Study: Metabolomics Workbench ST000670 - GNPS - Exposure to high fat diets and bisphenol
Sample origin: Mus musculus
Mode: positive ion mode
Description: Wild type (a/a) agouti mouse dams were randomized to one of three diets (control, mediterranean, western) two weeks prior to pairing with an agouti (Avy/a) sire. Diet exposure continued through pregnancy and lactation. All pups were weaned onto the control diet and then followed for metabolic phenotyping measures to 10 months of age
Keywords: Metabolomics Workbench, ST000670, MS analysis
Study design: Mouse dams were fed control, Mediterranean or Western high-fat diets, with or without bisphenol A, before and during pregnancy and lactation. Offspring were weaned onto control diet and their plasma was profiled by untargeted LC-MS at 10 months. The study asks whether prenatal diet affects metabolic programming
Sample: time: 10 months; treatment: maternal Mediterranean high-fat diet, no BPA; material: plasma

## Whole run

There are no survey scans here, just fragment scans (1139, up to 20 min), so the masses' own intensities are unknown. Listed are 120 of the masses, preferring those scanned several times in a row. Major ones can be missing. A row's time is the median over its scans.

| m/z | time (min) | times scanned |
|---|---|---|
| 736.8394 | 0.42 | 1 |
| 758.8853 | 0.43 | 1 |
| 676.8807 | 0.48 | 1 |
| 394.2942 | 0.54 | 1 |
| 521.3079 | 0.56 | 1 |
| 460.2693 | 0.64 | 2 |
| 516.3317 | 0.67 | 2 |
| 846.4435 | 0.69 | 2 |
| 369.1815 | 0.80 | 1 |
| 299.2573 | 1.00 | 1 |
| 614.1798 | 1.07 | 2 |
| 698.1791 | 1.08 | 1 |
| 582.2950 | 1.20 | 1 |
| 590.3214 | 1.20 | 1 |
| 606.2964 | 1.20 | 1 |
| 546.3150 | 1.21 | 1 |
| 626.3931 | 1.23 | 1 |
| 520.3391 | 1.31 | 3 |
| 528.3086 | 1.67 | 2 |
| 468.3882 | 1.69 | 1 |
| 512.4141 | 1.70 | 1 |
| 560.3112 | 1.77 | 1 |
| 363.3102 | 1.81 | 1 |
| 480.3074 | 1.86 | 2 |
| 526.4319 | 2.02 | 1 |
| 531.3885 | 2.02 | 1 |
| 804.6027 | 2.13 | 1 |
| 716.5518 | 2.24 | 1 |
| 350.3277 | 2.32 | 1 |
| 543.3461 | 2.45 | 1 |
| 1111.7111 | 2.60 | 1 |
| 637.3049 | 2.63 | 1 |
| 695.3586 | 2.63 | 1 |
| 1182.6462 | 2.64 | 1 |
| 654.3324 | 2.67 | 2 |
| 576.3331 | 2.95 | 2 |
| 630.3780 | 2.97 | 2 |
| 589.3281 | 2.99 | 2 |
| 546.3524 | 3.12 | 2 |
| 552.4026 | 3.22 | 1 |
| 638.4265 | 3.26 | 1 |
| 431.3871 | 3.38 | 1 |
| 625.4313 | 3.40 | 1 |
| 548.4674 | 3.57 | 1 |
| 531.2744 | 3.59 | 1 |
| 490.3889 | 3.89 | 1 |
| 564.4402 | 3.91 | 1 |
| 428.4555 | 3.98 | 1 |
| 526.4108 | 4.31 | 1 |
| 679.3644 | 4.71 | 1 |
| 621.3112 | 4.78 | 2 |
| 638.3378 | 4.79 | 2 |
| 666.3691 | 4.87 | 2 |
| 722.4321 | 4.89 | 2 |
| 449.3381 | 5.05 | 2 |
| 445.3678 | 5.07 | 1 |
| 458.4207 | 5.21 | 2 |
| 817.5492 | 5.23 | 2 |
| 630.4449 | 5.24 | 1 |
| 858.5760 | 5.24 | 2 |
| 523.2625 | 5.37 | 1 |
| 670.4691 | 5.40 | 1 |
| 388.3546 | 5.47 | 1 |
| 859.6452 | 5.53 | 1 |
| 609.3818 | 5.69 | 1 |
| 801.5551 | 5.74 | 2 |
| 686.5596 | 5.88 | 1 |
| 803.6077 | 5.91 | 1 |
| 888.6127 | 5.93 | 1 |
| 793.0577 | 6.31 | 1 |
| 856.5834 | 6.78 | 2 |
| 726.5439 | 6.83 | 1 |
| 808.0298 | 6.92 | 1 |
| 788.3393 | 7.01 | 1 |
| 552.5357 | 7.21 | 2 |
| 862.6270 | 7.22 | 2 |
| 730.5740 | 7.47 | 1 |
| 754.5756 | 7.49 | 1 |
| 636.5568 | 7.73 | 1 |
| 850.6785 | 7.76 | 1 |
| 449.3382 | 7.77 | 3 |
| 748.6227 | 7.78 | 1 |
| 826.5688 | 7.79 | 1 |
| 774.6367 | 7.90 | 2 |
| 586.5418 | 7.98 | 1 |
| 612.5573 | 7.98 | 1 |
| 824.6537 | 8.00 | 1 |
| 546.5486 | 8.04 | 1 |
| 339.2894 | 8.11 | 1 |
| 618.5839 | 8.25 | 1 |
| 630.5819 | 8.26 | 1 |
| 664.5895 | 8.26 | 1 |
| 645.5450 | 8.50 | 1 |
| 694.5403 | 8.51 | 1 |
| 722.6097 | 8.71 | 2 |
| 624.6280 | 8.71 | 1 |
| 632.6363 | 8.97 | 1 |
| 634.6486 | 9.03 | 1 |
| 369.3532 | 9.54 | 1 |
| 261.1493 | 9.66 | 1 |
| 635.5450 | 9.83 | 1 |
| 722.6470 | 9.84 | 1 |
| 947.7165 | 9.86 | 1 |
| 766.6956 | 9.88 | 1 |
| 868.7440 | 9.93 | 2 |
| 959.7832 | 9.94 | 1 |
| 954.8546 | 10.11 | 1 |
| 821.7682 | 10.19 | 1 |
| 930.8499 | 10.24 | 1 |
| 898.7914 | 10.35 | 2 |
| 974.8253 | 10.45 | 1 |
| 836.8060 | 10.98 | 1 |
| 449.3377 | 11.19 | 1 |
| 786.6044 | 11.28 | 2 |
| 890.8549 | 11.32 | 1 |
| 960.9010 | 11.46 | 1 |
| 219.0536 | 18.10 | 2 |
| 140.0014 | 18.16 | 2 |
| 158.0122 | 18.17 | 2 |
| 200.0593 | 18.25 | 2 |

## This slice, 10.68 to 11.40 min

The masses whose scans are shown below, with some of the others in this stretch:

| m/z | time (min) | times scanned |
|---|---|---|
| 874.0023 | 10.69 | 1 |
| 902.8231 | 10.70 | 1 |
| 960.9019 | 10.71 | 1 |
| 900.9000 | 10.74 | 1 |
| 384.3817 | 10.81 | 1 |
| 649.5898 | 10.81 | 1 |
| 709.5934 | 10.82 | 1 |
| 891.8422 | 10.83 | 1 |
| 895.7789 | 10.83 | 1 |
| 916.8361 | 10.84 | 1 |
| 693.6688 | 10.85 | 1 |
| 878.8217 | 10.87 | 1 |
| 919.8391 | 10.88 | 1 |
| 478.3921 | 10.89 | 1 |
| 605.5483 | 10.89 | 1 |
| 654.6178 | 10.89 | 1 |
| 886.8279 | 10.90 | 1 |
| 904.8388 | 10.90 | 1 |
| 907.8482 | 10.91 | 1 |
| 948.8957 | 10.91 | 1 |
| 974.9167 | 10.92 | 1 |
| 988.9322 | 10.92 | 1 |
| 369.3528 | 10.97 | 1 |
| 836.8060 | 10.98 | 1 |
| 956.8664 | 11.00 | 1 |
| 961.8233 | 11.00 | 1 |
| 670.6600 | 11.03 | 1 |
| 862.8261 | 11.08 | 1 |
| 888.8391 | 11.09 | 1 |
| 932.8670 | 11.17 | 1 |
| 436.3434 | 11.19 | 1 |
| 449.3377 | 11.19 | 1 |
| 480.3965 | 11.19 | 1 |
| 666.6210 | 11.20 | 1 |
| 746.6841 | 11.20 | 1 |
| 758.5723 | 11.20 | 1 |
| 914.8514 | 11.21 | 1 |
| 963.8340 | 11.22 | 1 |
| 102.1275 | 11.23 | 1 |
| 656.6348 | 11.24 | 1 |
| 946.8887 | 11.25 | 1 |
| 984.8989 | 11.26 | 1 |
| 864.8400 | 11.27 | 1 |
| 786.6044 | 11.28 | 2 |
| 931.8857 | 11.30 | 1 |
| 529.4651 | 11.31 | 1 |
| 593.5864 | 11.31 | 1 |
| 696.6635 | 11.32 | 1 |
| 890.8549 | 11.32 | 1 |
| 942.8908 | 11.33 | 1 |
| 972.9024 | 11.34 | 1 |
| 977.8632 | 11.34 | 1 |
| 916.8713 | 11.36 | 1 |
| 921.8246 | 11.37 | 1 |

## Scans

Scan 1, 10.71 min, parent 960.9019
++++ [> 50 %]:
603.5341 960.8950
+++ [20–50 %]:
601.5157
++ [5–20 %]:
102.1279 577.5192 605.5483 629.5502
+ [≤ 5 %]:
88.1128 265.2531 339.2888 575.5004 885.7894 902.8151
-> Tentative composition C61H118NO6+.
Peak formulas, by exact mass: 265.2531 = C18H33O+ | 577.5192 = C37H69O4+ | 603.5341 = C39H71O4+ | 605.5483 = C39H73O4+ | 960.8950 = C61H118NO6+ precursor

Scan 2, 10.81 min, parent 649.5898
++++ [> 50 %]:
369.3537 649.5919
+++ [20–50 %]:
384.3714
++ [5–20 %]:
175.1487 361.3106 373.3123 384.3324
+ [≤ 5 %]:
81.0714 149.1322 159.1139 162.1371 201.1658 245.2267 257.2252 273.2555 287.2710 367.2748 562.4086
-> A weak lead: CE 18:2, C45H76O2, [M+H]+. Confidence 0.53.
Peak formulas, by exact mass: 175.1487 = C13H19+ | 201.1658 = C15H21+ | 245.2267 = C18H29+ | 257.2252 = C19H29+ | 287.2710 = C21H35+ | 361.3106 = C24H41O2+ | 369.3537 = C27H45+ | 373.3123 = C25H41O2+ | 649.5919 = C45H77O2+ precursor

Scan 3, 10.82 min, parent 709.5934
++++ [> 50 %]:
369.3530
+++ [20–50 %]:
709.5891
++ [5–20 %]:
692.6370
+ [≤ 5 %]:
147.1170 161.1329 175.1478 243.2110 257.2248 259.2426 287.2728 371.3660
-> [M+Na]+ of C48H78O2; a weak lead is SE 28:1/20:4, CCC=CCC=CCC=CCC=CCCCCCCC(=O)OC1CCC2(C)C(=CCC3C2CCC2(C)C(C(C)CCC(C)C(C)C)CCC32)C1 or something close to it. This ion alone may not settle the call. Confidence 0.59.

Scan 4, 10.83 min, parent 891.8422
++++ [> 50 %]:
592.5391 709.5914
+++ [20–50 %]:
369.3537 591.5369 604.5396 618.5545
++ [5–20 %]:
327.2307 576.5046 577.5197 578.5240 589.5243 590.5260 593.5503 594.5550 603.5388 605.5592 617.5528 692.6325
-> Tentative composition C57H111O6+. This ion alone may not settle the call. Confidence 0.52.
Peak formulas, by exact mass: 327.2307 = C22H31O2+ | 369.3537 = C27H45+ | 577.5197 = C37H69O4+ | 591.5369 = C38H71O4+ | 593.5503 = C38H73O4+

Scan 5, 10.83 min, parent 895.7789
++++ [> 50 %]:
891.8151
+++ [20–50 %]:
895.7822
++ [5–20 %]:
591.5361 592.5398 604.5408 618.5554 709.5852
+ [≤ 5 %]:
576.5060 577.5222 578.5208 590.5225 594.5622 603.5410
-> Tentative composition C56H104NaO6+. This ion alone may not settle the call. Some main peaks are unassigned, so the spectrum may be mixed.

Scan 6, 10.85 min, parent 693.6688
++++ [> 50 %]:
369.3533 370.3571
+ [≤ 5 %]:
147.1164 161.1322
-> Tentative formulas, best first: C47H85N2O+ 0.32; C45H90O2P+ 0.11.

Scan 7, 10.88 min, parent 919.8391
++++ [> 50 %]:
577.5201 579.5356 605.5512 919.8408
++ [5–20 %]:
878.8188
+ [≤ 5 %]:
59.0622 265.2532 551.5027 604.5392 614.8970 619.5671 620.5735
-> Tentative composition C57H111N2O6+. This ion alone may not settle the call. Confidence 0.80.
Peak formulas, by exact mass: 59.0622 = C2H7N2+ | 579.5356 = C37H71O4+ | 878.8188 = C55H108NO6+ (C2H3N lost) | 919.8408 = C57H111N2O6+ precursor

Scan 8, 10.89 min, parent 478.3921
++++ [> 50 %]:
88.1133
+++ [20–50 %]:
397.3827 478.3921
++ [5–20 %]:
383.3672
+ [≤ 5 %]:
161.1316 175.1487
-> Tentative composition C29H52NO4+. Confidence 0.74. Class: Steroids and steroid derivatives.
Peak formulas, by exact mass: 88.1133 = C5H14N+ | 383.3672 = C28H47+ (CH5NO4 lost) | 478.3921 = C29H52NO4+ precursor

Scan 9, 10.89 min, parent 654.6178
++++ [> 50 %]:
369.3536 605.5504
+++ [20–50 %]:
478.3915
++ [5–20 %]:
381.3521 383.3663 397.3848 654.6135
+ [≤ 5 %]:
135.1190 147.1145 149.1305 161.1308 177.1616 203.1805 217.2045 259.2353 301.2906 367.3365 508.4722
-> Tentative composition C44H80NO2+.

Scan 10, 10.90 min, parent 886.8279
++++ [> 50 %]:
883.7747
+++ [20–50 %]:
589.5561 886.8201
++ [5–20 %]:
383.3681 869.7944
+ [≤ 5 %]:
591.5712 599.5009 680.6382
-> Tentative composition C57H108NO5+. Some main peaks are unassigned, so the spectrum may be mixed.

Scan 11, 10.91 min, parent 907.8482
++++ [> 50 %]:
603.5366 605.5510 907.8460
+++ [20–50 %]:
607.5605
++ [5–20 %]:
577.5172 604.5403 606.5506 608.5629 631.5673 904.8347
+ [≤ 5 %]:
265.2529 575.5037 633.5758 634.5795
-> Tentative composition C56H111N2O6+. This ion alone may not settle the call. Confidence 0.66.
Peak formulas, by exact mass: 575.5037 = C32H67N2O6+ | 603.5366 = C34H71N2O6+ | 606.5506 = C38H72NO4+ | 608.5629 = C38H74NO4+ | 631.5673 = C36H75N2O6+ | 907.8460 = C56H111N2O6+ precursor

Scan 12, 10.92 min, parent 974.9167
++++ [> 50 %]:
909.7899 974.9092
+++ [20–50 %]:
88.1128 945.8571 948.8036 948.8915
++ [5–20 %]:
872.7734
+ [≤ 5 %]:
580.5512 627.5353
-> Tentative composition C62H120NO6+. A better scan would help confirm this.

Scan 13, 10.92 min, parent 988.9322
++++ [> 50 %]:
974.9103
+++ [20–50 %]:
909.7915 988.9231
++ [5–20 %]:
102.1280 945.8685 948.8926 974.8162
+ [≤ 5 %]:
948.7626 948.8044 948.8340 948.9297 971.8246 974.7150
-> Tentative composition C63H122NO6+. Confidence 0.51.
Peak formulas, by exact mass: 948.8926 = C60H118NO6+ (C3H4 lost) | 974.9103 = C62H120NO6+ (CH2 lost) | 988.9231 = C63H122NO6+ precursor

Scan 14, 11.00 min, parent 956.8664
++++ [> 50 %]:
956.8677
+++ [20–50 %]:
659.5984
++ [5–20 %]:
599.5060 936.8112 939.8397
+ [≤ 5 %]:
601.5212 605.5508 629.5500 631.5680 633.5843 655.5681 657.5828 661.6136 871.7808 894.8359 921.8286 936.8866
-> Lipid: TG 58:4 (C61H110O6, [M+NH4]+).
Peak formulas, by exact mass: 599.5060 = C39H67O4+ | 601.5212 = C39H69O4+ | 605.5508 = C39H73O4+ | 629.5500 = C41H73O4+ | 631.5680 = C41H75O4+ | 655.5681 = C43H75O4+ | 657.5828 = C43H77O4+ | 659.5984 = C43H79O4+ | 661.6136 = C43H81O4+ | 871.7808 = C56H103O6+ (C5H11N lost) | 894.8359 = C59H108NO4+ (C2H6O2 lost) | 939.8397 = C61H111O6+ (NH3 lost) | 956.8677 = C61H114NO6+ precursor

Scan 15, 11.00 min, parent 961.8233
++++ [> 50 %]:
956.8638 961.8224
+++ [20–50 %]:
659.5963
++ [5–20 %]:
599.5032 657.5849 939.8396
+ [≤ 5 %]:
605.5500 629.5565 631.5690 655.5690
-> Appears at about the same time as scan 14, and together they fit one molecule, C61H110O6, as [M+NH4]+ there and [M+Na]+ here. So this ion is probably C61H110NaO6+.

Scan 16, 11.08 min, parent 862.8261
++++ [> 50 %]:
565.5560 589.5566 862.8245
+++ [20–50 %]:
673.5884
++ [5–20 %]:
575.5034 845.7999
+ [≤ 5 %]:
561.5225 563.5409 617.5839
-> Tentative composition C55H108NO5+. Confidence 0.69. Class: Glycerolipids.
Peak formulas, by exact mass: 563.5409 = C37H71O3+ | 565.5560 = C37H73O3+ | 589.5566 = C39H73O3+ | 845.7999 = C55H105O5+ (NH3 lost) | 862.8245 = C55H108NO5+ precursor

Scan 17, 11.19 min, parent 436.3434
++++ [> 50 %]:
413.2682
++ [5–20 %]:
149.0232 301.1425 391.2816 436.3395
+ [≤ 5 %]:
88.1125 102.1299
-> The ion is C26H46NO4+. A better scan would help confirm this. Some main peaks are unassigned, so the spectrum may be mixed.

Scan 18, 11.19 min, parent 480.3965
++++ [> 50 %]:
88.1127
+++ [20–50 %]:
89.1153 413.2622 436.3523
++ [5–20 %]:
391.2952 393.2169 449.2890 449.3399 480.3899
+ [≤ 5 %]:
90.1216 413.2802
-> Tentative composition C29H52NO4+. What was isolated is the M+2 isotope of that ion. Confidence 0.54.

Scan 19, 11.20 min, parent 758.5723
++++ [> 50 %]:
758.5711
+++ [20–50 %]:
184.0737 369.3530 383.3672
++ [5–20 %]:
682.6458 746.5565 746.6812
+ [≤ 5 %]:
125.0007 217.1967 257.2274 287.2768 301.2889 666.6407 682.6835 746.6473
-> Level 3: PC 34:2 | C42H80NO8P | [M+H]+.
Peak formulas, by exact mass: 184.0737 = C5H15NO4P+ | 257.2274 = C19H29+ | 301.2889 = C22H37+ | 369.3530 = C27H45+ | 383.3672 = C28H47+ | 758.5711 = C42H81NO8P+ precursor

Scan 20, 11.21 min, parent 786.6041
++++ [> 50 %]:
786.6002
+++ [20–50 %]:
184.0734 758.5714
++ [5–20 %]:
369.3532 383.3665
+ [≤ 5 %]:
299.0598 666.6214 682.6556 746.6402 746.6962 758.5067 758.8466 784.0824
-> Fragments are those of a phosphatidylcholine. Mass fits PC 36:2, C44H84NO8P, as [M+H]+.
Peak formulas, by exact mass: 184.0734 = C5H15NO4P+ | 369.3532 = C27H45+ | 383.3665 = C28H47+ | 758.5714 = C42H81NO8P+ (C2H4 lost) | 786.6002 = C44H85NO8P+ precursor

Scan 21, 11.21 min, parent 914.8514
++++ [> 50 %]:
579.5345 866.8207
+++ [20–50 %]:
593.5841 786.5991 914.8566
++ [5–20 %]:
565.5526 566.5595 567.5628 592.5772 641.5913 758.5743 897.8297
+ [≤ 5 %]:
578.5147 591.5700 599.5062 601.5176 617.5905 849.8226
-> Tentative composition C59H112NO5+.
Peak formulas, by exact mass: 565.5526 = C37H73O3+ | 579.5345 = C37H71O4+ | 591.5700 = C39H75O3+ | 593.5841 = C39H77O3+ | 641.5913 = C43H77O3+ | 849.8226 = C55H109O5+ (C4H3N lost) | 897.8297 = C59H109O5+ (NH3 lost) | 914.8566 = C59H112NO5+ precursor

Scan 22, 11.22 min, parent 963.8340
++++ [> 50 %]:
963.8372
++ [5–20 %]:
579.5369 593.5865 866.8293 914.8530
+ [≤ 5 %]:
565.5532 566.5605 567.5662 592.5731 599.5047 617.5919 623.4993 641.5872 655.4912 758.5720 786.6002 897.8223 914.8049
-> Ion C61H112NaO6+, likely [M+Na]+ of C61H112O6; structure open. Confidence 0.80. Class: Glycerolipids. A better scan would help confirm this.
Peak formulas, by exact mass: 565.5532 = C37H73O3+ | 593.5865 = C39H77O3+ | 623.4993 = C39H68NaO4+ | 655.4912 = C39H68NaO6+ | 963.8372 = C61H112NaO6+ precursor

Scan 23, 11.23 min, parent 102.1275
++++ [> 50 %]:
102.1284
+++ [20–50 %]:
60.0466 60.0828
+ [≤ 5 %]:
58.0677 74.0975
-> Tentative composition C6H16N+.

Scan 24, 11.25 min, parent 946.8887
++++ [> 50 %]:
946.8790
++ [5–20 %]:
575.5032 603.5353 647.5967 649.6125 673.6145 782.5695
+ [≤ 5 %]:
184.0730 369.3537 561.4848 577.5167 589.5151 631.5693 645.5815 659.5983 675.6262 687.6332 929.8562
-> Ion C60H116NO6+, likely [M+NH4]+ of C60H112O6; structure open. Confidence 0.98. Class: Glycerolipids.
Peak formulas, by exact mass: 369.3537 = C27H45+ | 561.4848 = C36H65O4+ | 575.5032 = C37H67O4+ | 577.5167 = C37H69O4+ | 589.5151 = C38H69O4+ | 603.5353 = C39H71O4+ | 631.5693 = C41H75O4+ | 645.5815 = C42H77O4+ | 647.5967 = C42H79O4+ | 649.6125 = C42H81O4+ | 673.6145 = C44H81O4+ | 675.6262 = C44H83O4+ | 687.6332 = C45H83O4+ | 929.8562 = C60H113O6+ (NH3 lost) | 946.8790 = C60H116NO6+ precursor

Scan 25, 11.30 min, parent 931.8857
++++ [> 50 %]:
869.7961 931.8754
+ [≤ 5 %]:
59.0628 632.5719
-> The ion is C59H115N2O5+. This ion alone may not settle the call. Some main peaks are unassigned, so the spectrum may be mixed.

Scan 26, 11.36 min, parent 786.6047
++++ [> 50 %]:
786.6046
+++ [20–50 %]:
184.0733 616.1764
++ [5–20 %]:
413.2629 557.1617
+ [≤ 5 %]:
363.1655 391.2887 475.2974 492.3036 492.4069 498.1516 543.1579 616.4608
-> Lipid: PC 36:2 (C44H84NO8P, [M+H]+).
Peak formulas, by exact mass: 184.0733 = C5H15NO4P+ | 492.4069 = C30H54NO4+ | 786.6046 = C44H85NO8P+ precursor

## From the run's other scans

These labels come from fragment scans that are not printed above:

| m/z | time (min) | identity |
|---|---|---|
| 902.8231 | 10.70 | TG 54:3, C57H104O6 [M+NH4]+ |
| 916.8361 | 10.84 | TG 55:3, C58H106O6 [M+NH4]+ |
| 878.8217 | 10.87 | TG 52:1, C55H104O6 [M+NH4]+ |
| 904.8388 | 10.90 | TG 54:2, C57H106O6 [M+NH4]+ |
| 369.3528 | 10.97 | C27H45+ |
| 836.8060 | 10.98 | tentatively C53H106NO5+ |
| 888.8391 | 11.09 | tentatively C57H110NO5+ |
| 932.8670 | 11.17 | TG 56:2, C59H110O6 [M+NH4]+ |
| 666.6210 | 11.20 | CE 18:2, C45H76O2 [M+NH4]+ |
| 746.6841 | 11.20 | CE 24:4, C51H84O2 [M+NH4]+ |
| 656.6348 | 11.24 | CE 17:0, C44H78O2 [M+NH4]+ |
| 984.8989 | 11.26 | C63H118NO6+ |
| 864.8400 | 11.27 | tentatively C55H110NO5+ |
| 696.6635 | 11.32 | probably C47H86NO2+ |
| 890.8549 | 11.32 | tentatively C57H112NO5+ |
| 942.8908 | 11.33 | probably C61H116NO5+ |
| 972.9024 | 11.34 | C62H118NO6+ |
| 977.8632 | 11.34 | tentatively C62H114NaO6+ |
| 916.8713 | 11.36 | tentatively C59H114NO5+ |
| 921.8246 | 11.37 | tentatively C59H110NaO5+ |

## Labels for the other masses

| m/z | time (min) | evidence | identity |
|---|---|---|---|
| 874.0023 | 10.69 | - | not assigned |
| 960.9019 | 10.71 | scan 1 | tentatively C61H118NO6+ |
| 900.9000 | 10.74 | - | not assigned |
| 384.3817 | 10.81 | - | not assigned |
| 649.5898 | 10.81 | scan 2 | tentatively CE 18:2, C45H76O2 [M+H]+ |
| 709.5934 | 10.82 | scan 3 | tentatively SE 28:1/20:4 or an isomer, C48H78O2 [M+Na]+ |
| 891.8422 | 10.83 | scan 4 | tentatively C57H111O6+ |
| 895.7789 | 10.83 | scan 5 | tentatively C56H104NaO6+ (the spectrum may be mixed) |
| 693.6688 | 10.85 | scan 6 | not assigned |
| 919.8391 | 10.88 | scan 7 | tentatively C57H111N2O6+ |
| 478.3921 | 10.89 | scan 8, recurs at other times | tentatively C29H52NO4+ (perhaps background, or a peak's tail) |
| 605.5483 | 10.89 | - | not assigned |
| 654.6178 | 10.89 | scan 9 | tentatively C44H80NO2+ |
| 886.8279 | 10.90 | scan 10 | tentatively C57H108NO5+ (the spectrum may be mixed) |
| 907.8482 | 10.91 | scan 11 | tentatively C56H111N2O6+ |
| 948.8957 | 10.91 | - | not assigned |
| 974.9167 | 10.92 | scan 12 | tentatively C62H120NO6+ |
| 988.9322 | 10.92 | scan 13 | tentatively C63H122NO6+ |
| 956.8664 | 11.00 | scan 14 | TG 58:4, C61H110O6 [M+NH4]+ |
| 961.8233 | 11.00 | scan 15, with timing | probably [M+Na]+ of the molecule that gives 956.8664 (TG 58:4) |
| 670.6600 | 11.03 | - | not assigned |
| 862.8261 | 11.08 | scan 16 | tentatively C55H108NO5+ |
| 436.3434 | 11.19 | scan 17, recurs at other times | probably C26H46NO4+ (the spectrum may be mixed) (perhaps background, or a peak's tail) |
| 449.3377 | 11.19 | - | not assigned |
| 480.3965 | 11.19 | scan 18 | perhaps an isotope peak of C29H52NO4+ |
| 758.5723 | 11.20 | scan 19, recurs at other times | PC 34:2, C42H80NO8P [M+H]+ (perhaps background, or a peak's tail) |
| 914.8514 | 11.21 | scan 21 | tentatively C59H112NO5+ |
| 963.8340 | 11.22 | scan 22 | probably C61H112O6 [M+Na]+ |
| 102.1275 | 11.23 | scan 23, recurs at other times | tentatively C6H16N+ (perhaps background, or a peak's tail) |
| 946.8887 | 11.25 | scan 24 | probably C60H112O6 [M+NH4]+ |
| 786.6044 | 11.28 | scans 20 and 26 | PC 36:2, C44H84NO8P [M+H]+ |
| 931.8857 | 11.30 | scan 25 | probably C59H115N2O5+ (the spectrum may be mixed) |
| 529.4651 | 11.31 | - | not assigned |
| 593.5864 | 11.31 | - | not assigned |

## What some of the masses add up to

- At 11.00 min, 2 masses probably come from one molecule, TG 58:4 (C61H110O6): 956.8664 [M+NH4]+ and 961.8233 [M+Na]+.